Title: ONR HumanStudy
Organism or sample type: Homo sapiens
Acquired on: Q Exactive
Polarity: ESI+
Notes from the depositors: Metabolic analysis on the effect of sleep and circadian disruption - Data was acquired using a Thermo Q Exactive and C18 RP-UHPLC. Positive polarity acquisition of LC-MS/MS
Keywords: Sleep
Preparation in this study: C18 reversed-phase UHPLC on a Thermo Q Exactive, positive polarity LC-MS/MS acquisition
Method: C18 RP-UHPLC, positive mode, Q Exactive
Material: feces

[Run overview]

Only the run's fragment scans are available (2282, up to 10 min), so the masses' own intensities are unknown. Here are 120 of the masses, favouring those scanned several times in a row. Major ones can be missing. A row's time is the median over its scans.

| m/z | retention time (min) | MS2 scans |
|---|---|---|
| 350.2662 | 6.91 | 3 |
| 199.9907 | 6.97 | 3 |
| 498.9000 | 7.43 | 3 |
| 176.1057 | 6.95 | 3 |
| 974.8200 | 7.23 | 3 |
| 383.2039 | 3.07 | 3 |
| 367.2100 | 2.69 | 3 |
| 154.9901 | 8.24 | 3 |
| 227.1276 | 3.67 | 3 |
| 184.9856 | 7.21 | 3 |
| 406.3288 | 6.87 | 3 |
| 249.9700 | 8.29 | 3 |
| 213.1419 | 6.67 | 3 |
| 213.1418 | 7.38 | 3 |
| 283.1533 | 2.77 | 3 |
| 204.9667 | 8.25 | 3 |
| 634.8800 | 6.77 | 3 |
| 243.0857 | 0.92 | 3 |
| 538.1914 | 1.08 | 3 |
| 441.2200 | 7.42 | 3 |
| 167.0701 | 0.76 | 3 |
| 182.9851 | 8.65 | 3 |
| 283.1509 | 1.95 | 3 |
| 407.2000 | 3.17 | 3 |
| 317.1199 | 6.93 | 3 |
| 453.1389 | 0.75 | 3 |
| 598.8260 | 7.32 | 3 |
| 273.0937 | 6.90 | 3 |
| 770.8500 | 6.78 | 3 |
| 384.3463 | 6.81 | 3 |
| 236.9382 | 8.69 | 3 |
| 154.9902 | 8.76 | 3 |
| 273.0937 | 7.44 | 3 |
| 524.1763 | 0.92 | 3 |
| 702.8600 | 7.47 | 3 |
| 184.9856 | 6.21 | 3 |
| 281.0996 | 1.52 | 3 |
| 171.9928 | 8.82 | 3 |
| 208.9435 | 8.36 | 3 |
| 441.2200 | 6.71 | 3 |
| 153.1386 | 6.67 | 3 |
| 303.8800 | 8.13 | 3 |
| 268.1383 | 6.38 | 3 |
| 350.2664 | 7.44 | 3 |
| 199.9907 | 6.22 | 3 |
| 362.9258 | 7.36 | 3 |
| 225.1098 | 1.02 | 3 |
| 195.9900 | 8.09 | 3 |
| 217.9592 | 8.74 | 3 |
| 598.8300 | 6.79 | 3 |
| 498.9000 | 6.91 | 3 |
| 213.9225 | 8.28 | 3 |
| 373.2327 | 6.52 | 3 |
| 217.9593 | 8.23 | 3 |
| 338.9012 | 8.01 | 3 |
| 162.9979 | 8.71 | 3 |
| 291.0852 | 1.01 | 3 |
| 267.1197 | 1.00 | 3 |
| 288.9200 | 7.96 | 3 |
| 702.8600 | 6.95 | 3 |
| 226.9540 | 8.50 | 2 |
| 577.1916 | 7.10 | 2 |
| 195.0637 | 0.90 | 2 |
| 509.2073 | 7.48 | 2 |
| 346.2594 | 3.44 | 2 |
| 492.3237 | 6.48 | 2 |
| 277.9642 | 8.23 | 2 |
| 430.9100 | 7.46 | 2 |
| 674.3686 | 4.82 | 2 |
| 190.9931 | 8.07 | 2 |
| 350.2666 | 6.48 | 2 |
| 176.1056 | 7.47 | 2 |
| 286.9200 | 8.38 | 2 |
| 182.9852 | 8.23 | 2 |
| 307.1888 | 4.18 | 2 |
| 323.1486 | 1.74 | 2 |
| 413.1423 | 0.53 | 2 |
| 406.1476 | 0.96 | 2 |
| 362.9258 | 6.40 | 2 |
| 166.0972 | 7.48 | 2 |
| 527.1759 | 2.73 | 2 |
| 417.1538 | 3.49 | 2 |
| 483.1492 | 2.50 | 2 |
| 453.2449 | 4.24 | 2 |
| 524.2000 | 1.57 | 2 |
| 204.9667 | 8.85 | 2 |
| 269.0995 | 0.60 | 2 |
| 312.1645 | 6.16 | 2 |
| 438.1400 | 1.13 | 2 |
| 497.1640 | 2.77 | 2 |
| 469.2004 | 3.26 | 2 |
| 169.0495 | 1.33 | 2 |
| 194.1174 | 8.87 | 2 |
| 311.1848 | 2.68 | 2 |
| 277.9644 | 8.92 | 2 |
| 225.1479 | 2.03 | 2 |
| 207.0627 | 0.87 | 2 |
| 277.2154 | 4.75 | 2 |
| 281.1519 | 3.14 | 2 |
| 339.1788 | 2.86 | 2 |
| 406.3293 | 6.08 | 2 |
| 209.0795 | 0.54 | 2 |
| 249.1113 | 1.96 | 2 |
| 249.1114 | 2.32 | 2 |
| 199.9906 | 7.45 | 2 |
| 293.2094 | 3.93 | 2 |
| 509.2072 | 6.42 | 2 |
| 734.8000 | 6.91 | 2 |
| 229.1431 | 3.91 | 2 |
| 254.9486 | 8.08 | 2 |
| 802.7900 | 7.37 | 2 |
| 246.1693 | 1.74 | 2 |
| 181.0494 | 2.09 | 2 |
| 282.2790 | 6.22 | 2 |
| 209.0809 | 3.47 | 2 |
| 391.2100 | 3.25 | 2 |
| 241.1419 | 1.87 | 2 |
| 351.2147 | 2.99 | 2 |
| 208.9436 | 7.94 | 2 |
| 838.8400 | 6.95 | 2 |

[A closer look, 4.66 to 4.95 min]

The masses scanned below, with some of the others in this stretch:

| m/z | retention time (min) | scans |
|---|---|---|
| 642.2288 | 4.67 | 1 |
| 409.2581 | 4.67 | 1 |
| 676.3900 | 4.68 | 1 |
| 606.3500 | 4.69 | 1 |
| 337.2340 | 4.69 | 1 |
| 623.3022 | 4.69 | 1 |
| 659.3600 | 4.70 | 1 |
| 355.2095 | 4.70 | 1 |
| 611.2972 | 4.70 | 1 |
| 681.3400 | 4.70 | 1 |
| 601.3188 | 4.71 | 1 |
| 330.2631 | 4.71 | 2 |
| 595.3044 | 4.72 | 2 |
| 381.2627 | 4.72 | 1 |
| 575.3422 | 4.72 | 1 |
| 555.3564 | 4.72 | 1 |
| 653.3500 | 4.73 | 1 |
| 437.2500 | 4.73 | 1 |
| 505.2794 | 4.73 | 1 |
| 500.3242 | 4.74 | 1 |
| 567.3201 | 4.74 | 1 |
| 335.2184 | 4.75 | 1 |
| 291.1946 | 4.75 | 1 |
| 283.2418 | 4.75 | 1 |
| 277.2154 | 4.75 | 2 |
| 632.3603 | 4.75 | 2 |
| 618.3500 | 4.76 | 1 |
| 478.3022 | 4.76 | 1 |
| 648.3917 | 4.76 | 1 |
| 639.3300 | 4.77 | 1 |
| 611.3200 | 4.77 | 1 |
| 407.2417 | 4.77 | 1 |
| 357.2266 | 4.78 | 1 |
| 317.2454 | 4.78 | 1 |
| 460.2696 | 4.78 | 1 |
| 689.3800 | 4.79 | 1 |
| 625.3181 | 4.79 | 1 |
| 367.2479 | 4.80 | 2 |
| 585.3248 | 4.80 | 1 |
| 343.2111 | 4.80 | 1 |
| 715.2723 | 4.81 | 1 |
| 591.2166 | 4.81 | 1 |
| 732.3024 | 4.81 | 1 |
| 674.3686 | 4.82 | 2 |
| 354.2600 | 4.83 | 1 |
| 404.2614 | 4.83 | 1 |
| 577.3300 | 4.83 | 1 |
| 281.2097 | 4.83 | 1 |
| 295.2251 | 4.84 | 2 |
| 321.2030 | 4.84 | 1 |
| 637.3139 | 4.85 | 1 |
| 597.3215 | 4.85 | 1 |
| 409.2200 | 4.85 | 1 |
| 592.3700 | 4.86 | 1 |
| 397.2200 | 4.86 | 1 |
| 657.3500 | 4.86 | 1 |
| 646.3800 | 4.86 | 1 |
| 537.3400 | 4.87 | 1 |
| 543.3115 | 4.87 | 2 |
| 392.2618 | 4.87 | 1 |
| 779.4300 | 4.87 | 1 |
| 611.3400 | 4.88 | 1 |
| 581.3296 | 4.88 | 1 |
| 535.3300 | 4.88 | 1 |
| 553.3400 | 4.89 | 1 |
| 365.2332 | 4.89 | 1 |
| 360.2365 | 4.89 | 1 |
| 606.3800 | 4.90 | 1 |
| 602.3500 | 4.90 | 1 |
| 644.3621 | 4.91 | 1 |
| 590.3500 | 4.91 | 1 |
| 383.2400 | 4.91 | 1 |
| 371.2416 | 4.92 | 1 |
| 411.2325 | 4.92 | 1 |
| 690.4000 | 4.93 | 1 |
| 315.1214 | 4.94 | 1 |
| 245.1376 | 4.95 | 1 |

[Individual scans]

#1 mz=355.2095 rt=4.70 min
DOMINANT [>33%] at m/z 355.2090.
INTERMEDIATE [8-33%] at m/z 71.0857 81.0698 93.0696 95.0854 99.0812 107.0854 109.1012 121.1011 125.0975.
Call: C19H31O6+; most likely C19H30O6 as [M+H]+. No structure assigned. A better scan would help confirm this.
Peak assignments:
71.0857 C5H11+
81.0698 C6H9+
93.0696 C7H9+
95.0854 C7H11+
99.0812 C6H11O+
107.0854 C8H11+
109.1012 C8H13+
121.1011 C9H13+
355.2090 C19H31O6+ precursor

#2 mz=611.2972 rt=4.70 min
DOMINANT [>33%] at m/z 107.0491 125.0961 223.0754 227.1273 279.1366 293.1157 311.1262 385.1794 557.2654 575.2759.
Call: Tentative composition C29H48NaO12+.
Peak assignments:
107.0491 C7H7O+
223.0754 C15H11O2+
227.1273 C12H19O4+

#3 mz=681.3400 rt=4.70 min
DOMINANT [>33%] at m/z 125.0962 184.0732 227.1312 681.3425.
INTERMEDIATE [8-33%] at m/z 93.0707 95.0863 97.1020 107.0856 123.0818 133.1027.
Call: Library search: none. Formula: undetermined. By mass alone: 107.0856 C8H11+, 97.1020 C7H13+, 95.0863 C7H11+, 93.0707 C7H9+.

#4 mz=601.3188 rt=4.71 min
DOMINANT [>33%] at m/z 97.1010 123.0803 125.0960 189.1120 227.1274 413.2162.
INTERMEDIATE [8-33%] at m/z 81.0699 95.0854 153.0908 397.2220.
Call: C30H49O12+; most likely C30H48O12 as [M+H]+. No structure assigned. A better scan would help confirm this.
Peak assignments:
81.0699 C6H9+
95.0854 C7H11+
97.1010 C7H13+
153.0908 C9H13O2+
189.1120 C9H17O4+
227.1274 C12H19O4+
397.2220 C21H33O7+
413.2162 C21H33O8+ loss of C9H16O4

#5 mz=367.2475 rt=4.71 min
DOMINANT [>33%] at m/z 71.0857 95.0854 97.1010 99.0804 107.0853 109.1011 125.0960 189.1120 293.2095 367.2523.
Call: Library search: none. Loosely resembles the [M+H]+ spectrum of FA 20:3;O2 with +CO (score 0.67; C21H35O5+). Tentative formulas, best first: C21H35O5+, score 0.73. Assuming C21H35O5+: fragments: 293.2095 C18H29O3+, 189.1120 C9H17O4+, 109.1011 C8H13+, 107.0853 C8H11+, 99.0804 C6H11O+, 97.1010 C7H13+, 95.0854 C7H11+, 71.0857 C5H11+.

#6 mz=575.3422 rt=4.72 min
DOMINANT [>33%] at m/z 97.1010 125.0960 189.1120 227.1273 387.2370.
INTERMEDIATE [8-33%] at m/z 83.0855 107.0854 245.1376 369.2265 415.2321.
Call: Tentative composition C29H51O11+.
Peak assignments:
83.0855 C6H11+
97.1010 C7H13+
107.0854 C8H11+
189.1120 C9H17O4+
227.1273 C12H19O4+
245.1376 C12H21O5+
369.2265 C20H33O6+
387.2370 C20H35O7+ loss of C9H16O4
415.2321 C21H35O8+ loss of C8H16O3

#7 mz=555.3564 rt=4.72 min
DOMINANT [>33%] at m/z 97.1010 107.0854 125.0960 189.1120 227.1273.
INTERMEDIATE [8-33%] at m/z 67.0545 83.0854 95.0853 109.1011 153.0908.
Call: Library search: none. Formula: undetermined. By mass alone: 109.1011 C8H13+, 107.0854 C8H11+, 97.1010 C7H13+, 95.0853 C7H11+, 83.0854 C6H11+, 67.0545 C5H7+.

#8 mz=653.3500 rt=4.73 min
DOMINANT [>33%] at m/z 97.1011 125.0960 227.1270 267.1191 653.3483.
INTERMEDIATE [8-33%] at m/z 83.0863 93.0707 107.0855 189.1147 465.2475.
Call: Tentative composition C32H54NaO12+.
Peak assignments:
83.0863 C6H11+
93.0707 C7H9+
97.1011 C7H13+
107.0855 C8H11+
267.1191 C12H20NaO5+
653.3483 C32H54NaO12+ precursor

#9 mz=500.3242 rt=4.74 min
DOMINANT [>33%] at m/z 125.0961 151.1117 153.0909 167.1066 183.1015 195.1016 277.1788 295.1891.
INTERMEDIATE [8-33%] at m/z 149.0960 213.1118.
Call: C26H46NO8+; most likely C26H42O8 as [M+NH4]+. No structure assigned. A better scan would help confirm this.
Peak assignments:
149.0960 C10H13O+
151.1117 C10H15O+
153.0909 C9H13O2+
167.1066 C10H15O2+
183.1015 C10H15O3+
195.1016 C11H15O3+
213.1118 C11H17O4+
277.1788 C17H25O3+
295.1891 C17H27O4+

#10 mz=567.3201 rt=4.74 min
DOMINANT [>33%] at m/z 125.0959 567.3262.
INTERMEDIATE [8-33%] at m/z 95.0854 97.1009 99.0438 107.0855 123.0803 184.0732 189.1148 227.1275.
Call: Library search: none. Formula: undetermined. By mass alone: 107.0855 C8H11+, 97.1009 C7H13+, 95.0854 C7H11+.

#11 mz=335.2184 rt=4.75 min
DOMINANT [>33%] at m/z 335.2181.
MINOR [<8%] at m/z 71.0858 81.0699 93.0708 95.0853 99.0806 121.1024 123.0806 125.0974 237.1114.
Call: C18H32NaO4+; most likely C18H32O4 as [M+Na]+. No structure assigned. A better scan would help confirm this.
Peak assignments:
71.0858 C5H11+
81.0699 C6H9+
93.0708 C7H9+
95.0853 C7H11+
99.0806 C6H11O+
121.1024 C9H13+
237.1114 C11H18NaO4+ loss of C7H14
335.2181 C18H32NaO4+ precursor

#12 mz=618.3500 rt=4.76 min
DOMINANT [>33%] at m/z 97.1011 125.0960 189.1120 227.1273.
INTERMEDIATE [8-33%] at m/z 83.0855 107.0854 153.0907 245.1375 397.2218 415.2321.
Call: Comes out with scan 4, and the two masses fit one molecule, C30H48O12, as [M+H]+ there and [M+NH4]+ here. From this scan alone: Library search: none. Tentative formulas, best first: C30H52NO12+, score 0.10. By mass alone: 107.0854 C8H11+, 97.1011 C7H13+, 83.0855 C6H11+.

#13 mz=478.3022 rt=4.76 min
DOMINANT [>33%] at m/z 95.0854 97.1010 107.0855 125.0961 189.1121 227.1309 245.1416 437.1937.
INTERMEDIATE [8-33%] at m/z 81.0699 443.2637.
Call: Tentative composition C23H44NO9+.
Peak assignments:
81.0699 C6H9+
95.0854 C7H11+
97.1010 C7H13+
107.0855 C8H11+
189.1121 C9H17O4+
443.2637 C23H39O8+ loss of H2O + NH3

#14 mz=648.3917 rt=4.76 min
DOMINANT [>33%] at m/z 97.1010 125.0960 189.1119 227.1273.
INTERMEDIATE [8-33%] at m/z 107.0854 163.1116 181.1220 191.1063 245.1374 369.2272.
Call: Tentative composition C32H58NO12+.
Peak assignments:
97.1010 C7H13+
107.0854 C8H11+
163.1116 C11H15O+
181.1220 C11H17O2+
189.1119 C9H17O4+
191.1063 C12H15O2+
227.1273 C12H19O4+
245.1374 C12H21O5+
369.2272 C20H33O6+

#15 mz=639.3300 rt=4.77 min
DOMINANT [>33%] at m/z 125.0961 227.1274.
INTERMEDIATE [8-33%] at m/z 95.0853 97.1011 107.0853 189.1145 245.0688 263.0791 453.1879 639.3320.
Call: Tentative composition C31H52NaO12+.
Peak assignments:
95.0853 C7H11+
97.1011 C7H13+
107.0853 C8H11+
227.1274 C12H19O4+
639.3320 C31H52NaO12+ precursor

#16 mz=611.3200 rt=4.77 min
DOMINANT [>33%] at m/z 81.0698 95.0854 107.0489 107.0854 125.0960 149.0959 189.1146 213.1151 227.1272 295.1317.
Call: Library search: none. Formula: undetermined. By mass alone: 107.0854 C8H11+, 95.0854 C7H11+, 81.0698 C6H9+.

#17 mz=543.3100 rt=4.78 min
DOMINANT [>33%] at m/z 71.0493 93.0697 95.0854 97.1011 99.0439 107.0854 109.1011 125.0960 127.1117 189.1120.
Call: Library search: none. Tentative formulas, best first: C27H47N2O7S+, score 0.28. By mass alone: 109.1011 C8H13+, 107.0854 C8H11+, 97.1011 C7H13+, 95.0854 C7H11+, 93.0697 C7H9+.

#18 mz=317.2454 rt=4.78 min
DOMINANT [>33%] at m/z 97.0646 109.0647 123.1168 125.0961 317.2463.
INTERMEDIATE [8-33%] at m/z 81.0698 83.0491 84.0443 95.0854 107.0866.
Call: Tentatively 20-hydroxypregn-4-en-3-one, CC(O)C1CCC2C3CCC4=CC(=O)CCC4(C)C3CCC12C (C21H32O2, [M+H]+).
Peak assignments:
81.0698 C6H9+
83.0491 C5H7O+
95.0854 C7H11+
97.0646 C6H9O+
107.0866 C8H11+
109.0647 C7H9O+
123.1168 C9H15+ loss of C12H18O2
317.2463 C21H33O2+ precursor
Ranked candidates for C21H32O2 [M+H]+:
20-hydroxypregn-4-en-3-one, CC(O)C1CCC2C3CCC4=CC(=O)CCC4(C)C3CCC12C: 0.52
Calusterone, CC1CC2=CC(=O)CCC2(C)C2CCC3(C)C(CCC3(C)O)C12: 0.07
CC1CC2=CC(=O)CCC2(C)C2CCC3(C)C(O)CCC3C12C: 0.04
other: 0.37

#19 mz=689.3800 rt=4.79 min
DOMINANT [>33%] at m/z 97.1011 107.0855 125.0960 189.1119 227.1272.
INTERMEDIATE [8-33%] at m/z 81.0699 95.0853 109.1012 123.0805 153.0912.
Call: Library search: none. Formula: undetermined. By mass alone: 109.1012 C8H13+, 107.0855 C8H11+, 97.1011 C7H13+, 95.0853 C7H11+, 81.0699 C6H9+.

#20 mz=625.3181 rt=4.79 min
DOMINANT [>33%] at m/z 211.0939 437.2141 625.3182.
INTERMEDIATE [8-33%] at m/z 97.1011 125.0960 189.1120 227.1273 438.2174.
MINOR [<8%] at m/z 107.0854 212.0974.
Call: Tentative composition C30H50NaO12+.
Peak assignments:
97.1011 C7H13+
107.0854 C8H11+
189.1120 C9H17O4+
211.0939 C9H16NaO4+
227.1273 C12H19O4+
625.3182 C30H50NaO12+ precursor

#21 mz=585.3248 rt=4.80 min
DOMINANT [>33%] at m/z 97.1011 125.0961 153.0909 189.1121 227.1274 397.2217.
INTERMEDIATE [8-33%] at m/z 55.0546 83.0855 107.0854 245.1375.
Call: Tentative composition C30H49O11+.
Peak assignments:
55.0546 C4H7+
83.0855 C6H11+
97.1011 C7H13+
107.0854 C8H11+
153.0909 C9H13O2+
189.1121 C9H17O4+
227.1274 C12H19O4+
245.1375 C12H21O5+
397.2217 C21H33O7+ loss of C9H16O4

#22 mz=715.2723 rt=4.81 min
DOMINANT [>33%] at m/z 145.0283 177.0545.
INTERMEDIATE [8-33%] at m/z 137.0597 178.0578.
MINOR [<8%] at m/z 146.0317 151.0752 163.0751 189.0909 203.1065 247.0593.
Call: Tentative composition C40H43O12+. Likely class: Dibenzylbutane lignans.
Peak assignments:
137.0597 C8H9O2+
145.0283 C9H5O2+
151.0752 C9H11O2+
177.0545 C10H9O3+
189.0909 C12H13O2+
203.1065 C13H15O2+
247.0593 C13H11O5+

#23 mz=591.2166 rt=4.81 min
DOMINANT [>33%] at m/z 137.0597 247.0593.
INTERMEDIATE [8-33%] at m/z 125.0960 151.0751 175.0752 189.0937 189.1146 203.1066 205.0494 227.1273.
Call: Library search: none. Formula: undetermined.

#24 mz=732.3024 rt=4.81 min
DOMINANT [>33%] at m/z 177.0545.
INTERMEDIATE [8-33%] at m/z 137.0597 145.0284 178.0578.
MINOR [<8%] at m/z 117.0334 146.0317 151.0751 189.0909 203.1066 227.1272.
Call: Tentatively COc1cc(C=CC(=O)OCC(Cc2ccc(O)c(OC)c2)C(COC(=O)C=Cc2ccc(O)c(OC)c2)Cc2ccc(O)c(OC)c2)ccc1O (C40H42O12, [M+NH4]+). Likely class: Dibenzylbutane lignans.
Peak assignments:
137.0597 C8H9O2+
145.0284 C9H5O2+
177.0545 C10H9O3+
203.1066 C13H15O2+
Ranked candidates for C40H42O12 [M+NH4]+:
COc1cc(C=CC(=O)OCC(Cc2ccc(O)c(OC)c2)C(COC(=O)C=Cc2ccc(O)c(OC)c2)Cc2ccc(O)c(OC)c2)ccc1O: 0.64
COc1ccc(C=CC(=O)OCC(Cc2ccc(O)c(OC)c2)C(COC(=O)C=Cc2ccc(O)c(OC)c2)Cc2ccc(O)c(OC)c2)cc1O: 0.07
other: 0.29

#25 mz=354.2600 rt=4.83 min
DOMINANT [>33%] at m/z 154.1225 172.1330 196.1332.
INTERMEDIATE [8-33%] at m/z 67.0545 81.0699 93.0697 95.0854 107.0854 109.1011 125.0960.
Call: C20H36NO4+; most likely C20H35NO4 as [M+H]+. No structure assigned.
Peak assignments:
67.0545 C5H7+
81.0699 C6H9+
93.0697 C7H9+
95.0854 C7H11+
107.0854 C8H11+
109.1011 C8H13+
154.1225 C9H16NO+
172.1330 C9H18NO2+ loss of C11H18O2
196.1332 C11H18NO2+ loss of C9H18O2

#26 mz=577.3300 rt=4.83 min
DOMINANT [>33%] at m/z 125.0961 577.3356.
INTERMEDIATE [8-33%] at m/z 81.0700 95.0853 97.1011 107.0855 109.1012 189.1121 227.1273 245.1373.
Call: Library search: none. Tentative formulas, best first: C32H50O7P+, score 0.14. By mass alone: 109.1012 C8H13+, 107.0855 C8H11+, 97.1011 C7H13+, 95.0853 C7H11+, 81.0700 C6H9+.

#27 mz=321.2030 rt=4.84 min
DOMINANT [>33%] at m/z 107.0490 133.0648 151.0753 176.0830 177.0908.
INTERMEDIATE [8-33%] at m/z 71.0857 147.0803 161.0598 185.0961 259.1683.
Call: Tentative composition C19H29O4+. This spectrum alone may not be enough to confirm it.
Peak assignments:
71.0857 C5H11+
107.0490 C7H7O+
133.0648 C9H9O+ loss of C10H20O3
147.0803 C10H11O+ loss of C9H18O3
151.0753 C9H11O2+ loss of C10H18O2
161.0598 C10H9O2+ loss of C9H20O2
177.0908 C11H13O2+ loss of C8H16O2
259.1683 C17H23O2+ loss of C2H6O2

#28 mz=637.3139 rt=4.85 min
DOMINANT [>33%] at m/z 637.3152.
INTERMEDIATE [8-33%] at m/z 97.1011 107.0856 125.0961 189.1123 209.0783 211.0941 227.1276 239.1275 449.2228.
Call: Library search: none. Formula: undetermined. By mass alone: 107.0856 C8H11+, 97.1011 C7H13+.

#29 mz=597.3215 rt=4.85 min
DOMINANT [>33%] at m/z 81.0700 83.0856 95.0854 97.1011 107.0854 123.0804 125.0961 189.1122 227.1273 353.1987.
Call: Tentative composition C29H50NaO11+. A better scan would help confirm this.
Peak assignments:
81.0700 C6H9+
83.0856 C6H11+
95.0854 C7H11+
97.1011 C7H13+
107.0854 C8H11+
189.1122 C9H17O4+
227.1273 C12H19O4+

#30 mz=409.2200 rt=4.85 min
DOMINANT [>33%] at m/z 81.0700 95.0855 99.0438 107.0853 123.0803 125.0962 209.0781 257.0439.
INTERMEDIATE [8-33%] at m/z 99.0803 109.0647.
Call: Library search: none. Formula: undetermined. By mass alone: 107.0853 C8H11+, 95.0855 C7H11+, 81.0700 C6H9+.

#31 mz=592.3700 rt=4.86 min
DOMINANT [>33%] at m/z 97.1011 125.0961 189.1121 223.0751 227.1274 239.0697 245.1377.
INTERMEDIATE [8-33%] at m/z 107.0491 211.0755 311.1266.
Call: Tentative composition C29H54NO11+. A better scan would help confirm this.
Peak assignments:
97.1011 C7H13+
107.0491 C7H7O+
189.1121 C9H17O4+
211.0755 C14H11O2+
223.0751 C15H11O2+
227.1274 C12H19O4+
239.0697 C15H11O3+
245.1377 C12H21O5+
311.1266 C19H19O4+

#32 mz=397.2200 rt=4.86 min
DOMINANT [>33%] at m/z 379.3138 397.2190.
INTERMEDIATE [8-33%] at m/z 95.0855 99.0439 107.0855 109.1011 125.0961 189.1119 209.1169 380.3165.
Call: Tentative composition C21H33O7+. Possibly formed in the source.
Peak assignments:
95.0855 C7H11+
99.0439 C5H7O2+
107.0855 C8H11+
109.1011 C8H13+
189.1119 C9H17O4+
209.1169 C12H17O3+ loss of C9H16O4
397.2190 C21H33O7+ precursor

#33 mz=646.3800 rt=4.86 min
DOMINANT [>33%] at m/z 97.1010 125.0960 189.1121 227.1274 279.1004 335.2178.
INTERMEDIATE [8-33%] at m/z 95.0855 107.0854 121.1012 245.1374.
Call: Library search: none. Formula: undetermined. By mass alone: 121.1012 C9H13+, 107.0854 C8H11+, 97.1010 C7H13+, 95.0855 C7H11+.

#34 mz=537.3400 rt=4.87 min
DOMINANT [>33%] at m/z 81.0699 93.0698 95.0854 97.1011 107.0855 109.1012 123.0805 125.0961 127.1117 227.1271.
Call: Tentative composition C30H49O8+. A better scan would help confirm this.
Peak assignments:
81.0699 C6H9+
93.0698 C7H9+
95.0854 C7H11+
97.1011 C7H13+
107.0855 C8H11+
109.1012 C8H13+
127.1117 C8H15O+
227.1271 C12H19O4+

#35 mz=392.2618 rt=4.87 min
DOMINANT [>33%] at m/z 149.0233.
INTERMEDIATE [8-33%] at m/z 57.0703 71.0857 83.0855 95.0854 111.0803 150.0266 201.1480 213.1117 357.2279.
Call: Tentative composition C19H38NO7+.
Peak assignments:
57.0703 C4H9+
71.0857 C5H11+
83.0855 C6H11+
95.0854 C7H11+
111.0803 C7H11O+
149.0233 C8H5O3+
201.1480 C11H21O3+ loss of C8H17NO4
213.1117 C11H17O4+
357.2279 C19H33O6+ loss of H2O + NH3

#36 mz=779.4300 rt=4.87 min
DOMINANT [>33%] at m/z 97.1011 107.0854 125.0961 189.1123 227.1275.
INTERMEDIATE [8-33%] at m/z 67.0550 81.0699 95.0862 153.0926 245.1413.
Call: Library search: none. Formula: undetermined. By mass alone: 107.0854 C8H11+, 97.1011 C7H13+, 95.0862 C7H11+, 81.0699 C6H9+, 67.0550 C5H7+.

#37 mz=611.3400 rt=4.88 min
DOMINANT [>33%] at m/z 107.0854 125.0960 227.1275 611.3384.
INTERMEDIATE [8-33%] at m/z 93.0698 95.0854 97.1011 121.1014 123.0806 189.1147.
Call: C30H52NaO11+; most likely C30H52O11 as [M+Na]+. No structure assigned. Another ion of the same compound would help confirm this.
Peak assignments:
93.0698 C7H9+
95.0854 C7H11+
97.1011 C7H13+
107.0854 C8H11+
121.1014 C9H13+
227.1275 C12H19O4+
611.3384 C30H52NaO11+ precursor

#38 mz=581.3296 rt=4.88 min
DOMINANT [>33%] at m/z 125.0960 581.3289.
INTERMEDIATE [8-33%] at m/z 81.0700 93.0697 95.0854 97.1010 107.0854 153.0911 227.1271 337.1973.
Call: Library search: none. Formula: undetermined. By mass alone: 107.0854 C8H11+, 97.1010 C7H13+, 95.0854 C7H11+, 93.0697 C7H9+, 81.0700 C6H9+.

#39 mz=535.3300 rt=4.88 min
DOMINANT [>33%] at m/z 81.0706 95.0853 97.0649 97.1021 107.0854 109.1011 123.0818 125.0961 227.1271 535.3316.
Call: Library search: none. Formula: undetermined. By mass alone: 109.1011 C8H13+, 107.0854 C8H11+, 97.1021 C7H13+, 95.0853 C7H11+, 81.0706 C6H9+.

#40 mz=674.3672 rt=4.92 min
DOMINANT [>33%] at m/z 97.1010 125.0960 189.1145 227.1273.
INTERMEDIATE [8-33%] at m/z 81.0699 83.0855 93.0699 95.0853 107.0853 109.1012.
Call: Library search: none. Formula: undetermined. By mass alone: 109.1012 C8H13+, 107.0853 C8H11+, 97.1010 C7H13+, 95.0853 C7H11+, 93.0699 C7H9+, 83.0855 C6H11+, 81.0699 C6H9+.

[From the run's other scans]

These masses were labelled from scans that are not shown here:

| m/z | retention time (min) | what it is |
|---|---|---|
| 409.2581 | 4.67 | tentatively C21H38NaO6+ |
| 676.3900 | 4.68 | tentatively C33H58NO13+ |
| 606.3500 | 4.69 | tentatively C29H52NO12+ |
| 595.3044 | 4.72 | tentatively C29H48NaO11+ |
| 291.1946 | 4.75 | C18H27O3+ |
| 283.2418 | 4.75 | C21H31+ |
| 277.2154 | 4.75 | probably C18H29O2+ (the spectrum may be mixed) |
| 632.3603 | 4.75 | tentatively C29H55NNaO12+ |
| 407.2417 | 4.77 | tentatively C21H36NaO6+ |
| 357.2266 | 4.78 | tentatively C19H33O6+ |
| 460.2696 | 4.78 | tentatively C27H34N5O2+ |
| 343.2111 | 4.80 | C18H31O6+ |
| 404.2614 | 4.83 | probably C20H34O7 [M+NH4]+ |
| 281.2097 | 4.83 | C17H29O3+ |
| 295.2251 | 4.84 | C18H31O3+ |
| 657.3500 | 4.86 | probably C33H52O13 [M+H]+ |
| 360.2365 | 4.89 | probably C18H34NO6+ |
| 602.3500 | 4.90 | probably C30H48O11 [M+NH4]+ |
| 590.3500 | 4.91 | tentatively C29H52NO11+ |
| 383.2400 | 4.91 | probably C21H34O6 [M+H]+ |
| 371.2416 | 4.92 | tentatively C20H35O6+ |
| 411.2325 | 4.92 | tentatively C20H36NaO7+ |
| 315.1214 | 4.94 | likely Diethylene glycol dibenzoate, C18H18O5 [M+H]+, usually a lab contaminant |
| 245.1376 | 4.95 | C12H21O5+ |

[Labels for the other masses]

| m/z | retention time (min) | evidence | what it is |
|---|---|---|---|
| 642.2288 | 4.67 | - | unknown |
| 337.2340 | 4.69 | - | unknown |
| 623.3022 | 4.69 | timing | probably [M+Na]+ of the molecule that gives 601.3188 (C30H48O12) |
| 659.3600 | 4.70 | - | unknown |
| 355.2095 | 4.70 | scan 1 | probably C19H30O6 [M+H]+ |
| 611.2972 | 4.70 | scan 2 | tentatively C29H48NaO12+ |
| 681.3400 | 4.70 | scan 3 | unknown |
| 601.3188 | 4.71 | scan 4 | probably C30H48O12 [M+H]+ |
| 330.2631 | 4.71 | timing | probably [M+NH4]+ of the molecule that gives 335.2184 (C18H32O4) |
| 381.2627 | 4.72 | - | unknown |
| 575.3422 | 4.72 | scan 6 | tentatively C29H51O11+ |
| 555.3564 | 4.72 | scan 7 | unknown |
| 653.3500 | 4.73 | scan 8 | tentatively C32H54NaO12+ |
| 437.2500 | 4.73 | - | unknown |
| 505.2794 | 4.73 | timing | probably [M+Na]+ of the molecule that gives 500.3242 (C26H42O8) |
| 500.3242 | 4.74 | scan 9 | probably C26H42O8 [M+NH4]+ |
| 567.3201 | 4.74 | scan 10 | unknown |
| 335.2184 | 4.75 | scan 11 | probably C18H32O4 [M+Na]+ |
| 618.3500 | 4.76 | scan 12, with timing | probably [M+NH4]+ of the molecule that gives 601.3188 (C30H48O12) |
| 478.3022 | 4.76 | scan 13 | tentatively C23H44NO9+ |
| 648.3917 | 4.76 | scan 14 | tentatively C32H58NO12+ |
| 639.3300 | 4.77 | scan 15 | tentatively C31H52NaO12+ |
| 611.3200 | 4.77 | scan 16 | unknown |
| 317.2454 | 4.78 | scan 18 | tentatively 20-hydroxypregn-4-en-3-one, C21H32O2 [M+H]+ |
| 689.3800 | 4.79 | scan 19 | unknown |
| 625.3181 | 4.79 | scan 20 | tentatively C30H50NaO12+ |
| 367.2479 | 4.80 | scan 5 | unknown |
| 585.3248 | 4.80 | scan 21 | tentatively C30H49O11+ |
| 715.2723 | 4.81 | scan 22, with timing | probably [M+H]+ of the molecule that gives 732.3024 (C40H42O12) |
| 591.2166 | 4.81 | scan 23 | unknown |
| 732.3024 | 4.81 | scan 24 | tentatively COc1cc(C=CC(=O)OCC(Cc2ccc(O)c(OC)c2)C(COC(=O)C=Cc2ccc(O)c(OC)c2)Cc2ccc(O)c(OC)c2)ccc1O, C40H42O12 [M+NH4]+ |
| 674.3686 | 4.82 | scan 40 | unknown |
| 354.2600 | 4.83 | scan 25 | probably C20H35NO4 [M+H]+ |
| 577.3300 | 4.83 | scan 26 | unknown |
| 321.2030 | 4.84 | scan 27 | tentatively C19H29O4+ |
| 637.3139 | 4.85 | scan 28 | unknown |
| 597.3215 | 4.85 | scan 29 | tentatively C29H50NaO11+ |
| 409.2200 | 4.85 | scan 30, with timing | probably [M+Na]+ of the molecule that gives 404.2614 (C20H34O7) |
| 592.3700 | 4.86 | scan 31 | tentatively C29H54NO11+ |
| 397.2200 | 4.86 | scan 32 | tentatively C21H33O7+ |
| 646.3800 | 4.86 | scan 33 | unknown |
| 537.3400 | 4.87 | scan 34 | tentatively C30H49O8+ |
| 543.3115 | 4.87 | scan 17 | unknown |
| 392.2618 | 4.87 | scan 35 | tentatively C19H38NO7+ |
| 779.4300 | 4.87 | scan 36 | unknown |
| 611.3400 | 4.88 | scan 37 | probably C30H52O11 [M+Na]+ |
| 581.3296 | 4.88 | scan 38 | unknown |
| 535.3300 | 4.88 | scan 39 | unknown |
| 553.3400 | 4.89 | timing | probably [M+H-2H2O]+ of the molecule that gives 611.3400 (C30H52O11) |
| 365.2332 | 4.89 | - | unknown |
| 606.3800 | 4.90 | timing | probably [M+NH4]+ of the molecule that gives 611.3400 (C30H52O11) |
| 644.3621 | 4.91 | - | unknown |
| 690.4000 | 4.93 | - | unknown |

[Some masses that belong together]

- At 4.71 min, 3 masses probably come from one molecule, C30H48O12: 601.3188 [M+H]+, 623.3022 [M+Na]+ and 618.3500 [M+NH4]+.
- At 4.74 min, 2 masses probably come from one molecule, C26H42O8: 500.3242 [M+NH4]+ and 505.2794 [M+Na]+.
- At 4.75 min, 2 masses probably come from one molecule, C18H32O4: 335.2184 [M+Na]+ and 330.2631 [M+NH4]+.
- At 4.81 min, 2 masses probably come from one molecule, tentatively COc1cc(C=CC(=O)OCC(Cc2ccc(O)c(OC)c2)C(COC(=O)C=Cc2ccc(O)c(OC)c2)Cc2ccc(O)c(OC)c2)ccc1O (C40H42O12): 732.3024 [M+NH4]+ and 715.2723 [M+H]+.
- At 4.83 min, 2 masses probably come from one molecule, C20H34O7: 404.2614 [M+NH4]+ and 409.2200 [M+Na]+.
- At 4.88 min, 3 masses probably come from one molecule, C30H52O11: 611.3400 [M+Na]+, 606.3800 [M+NH4]+ and 553.3400 [M+H-2H2O]+.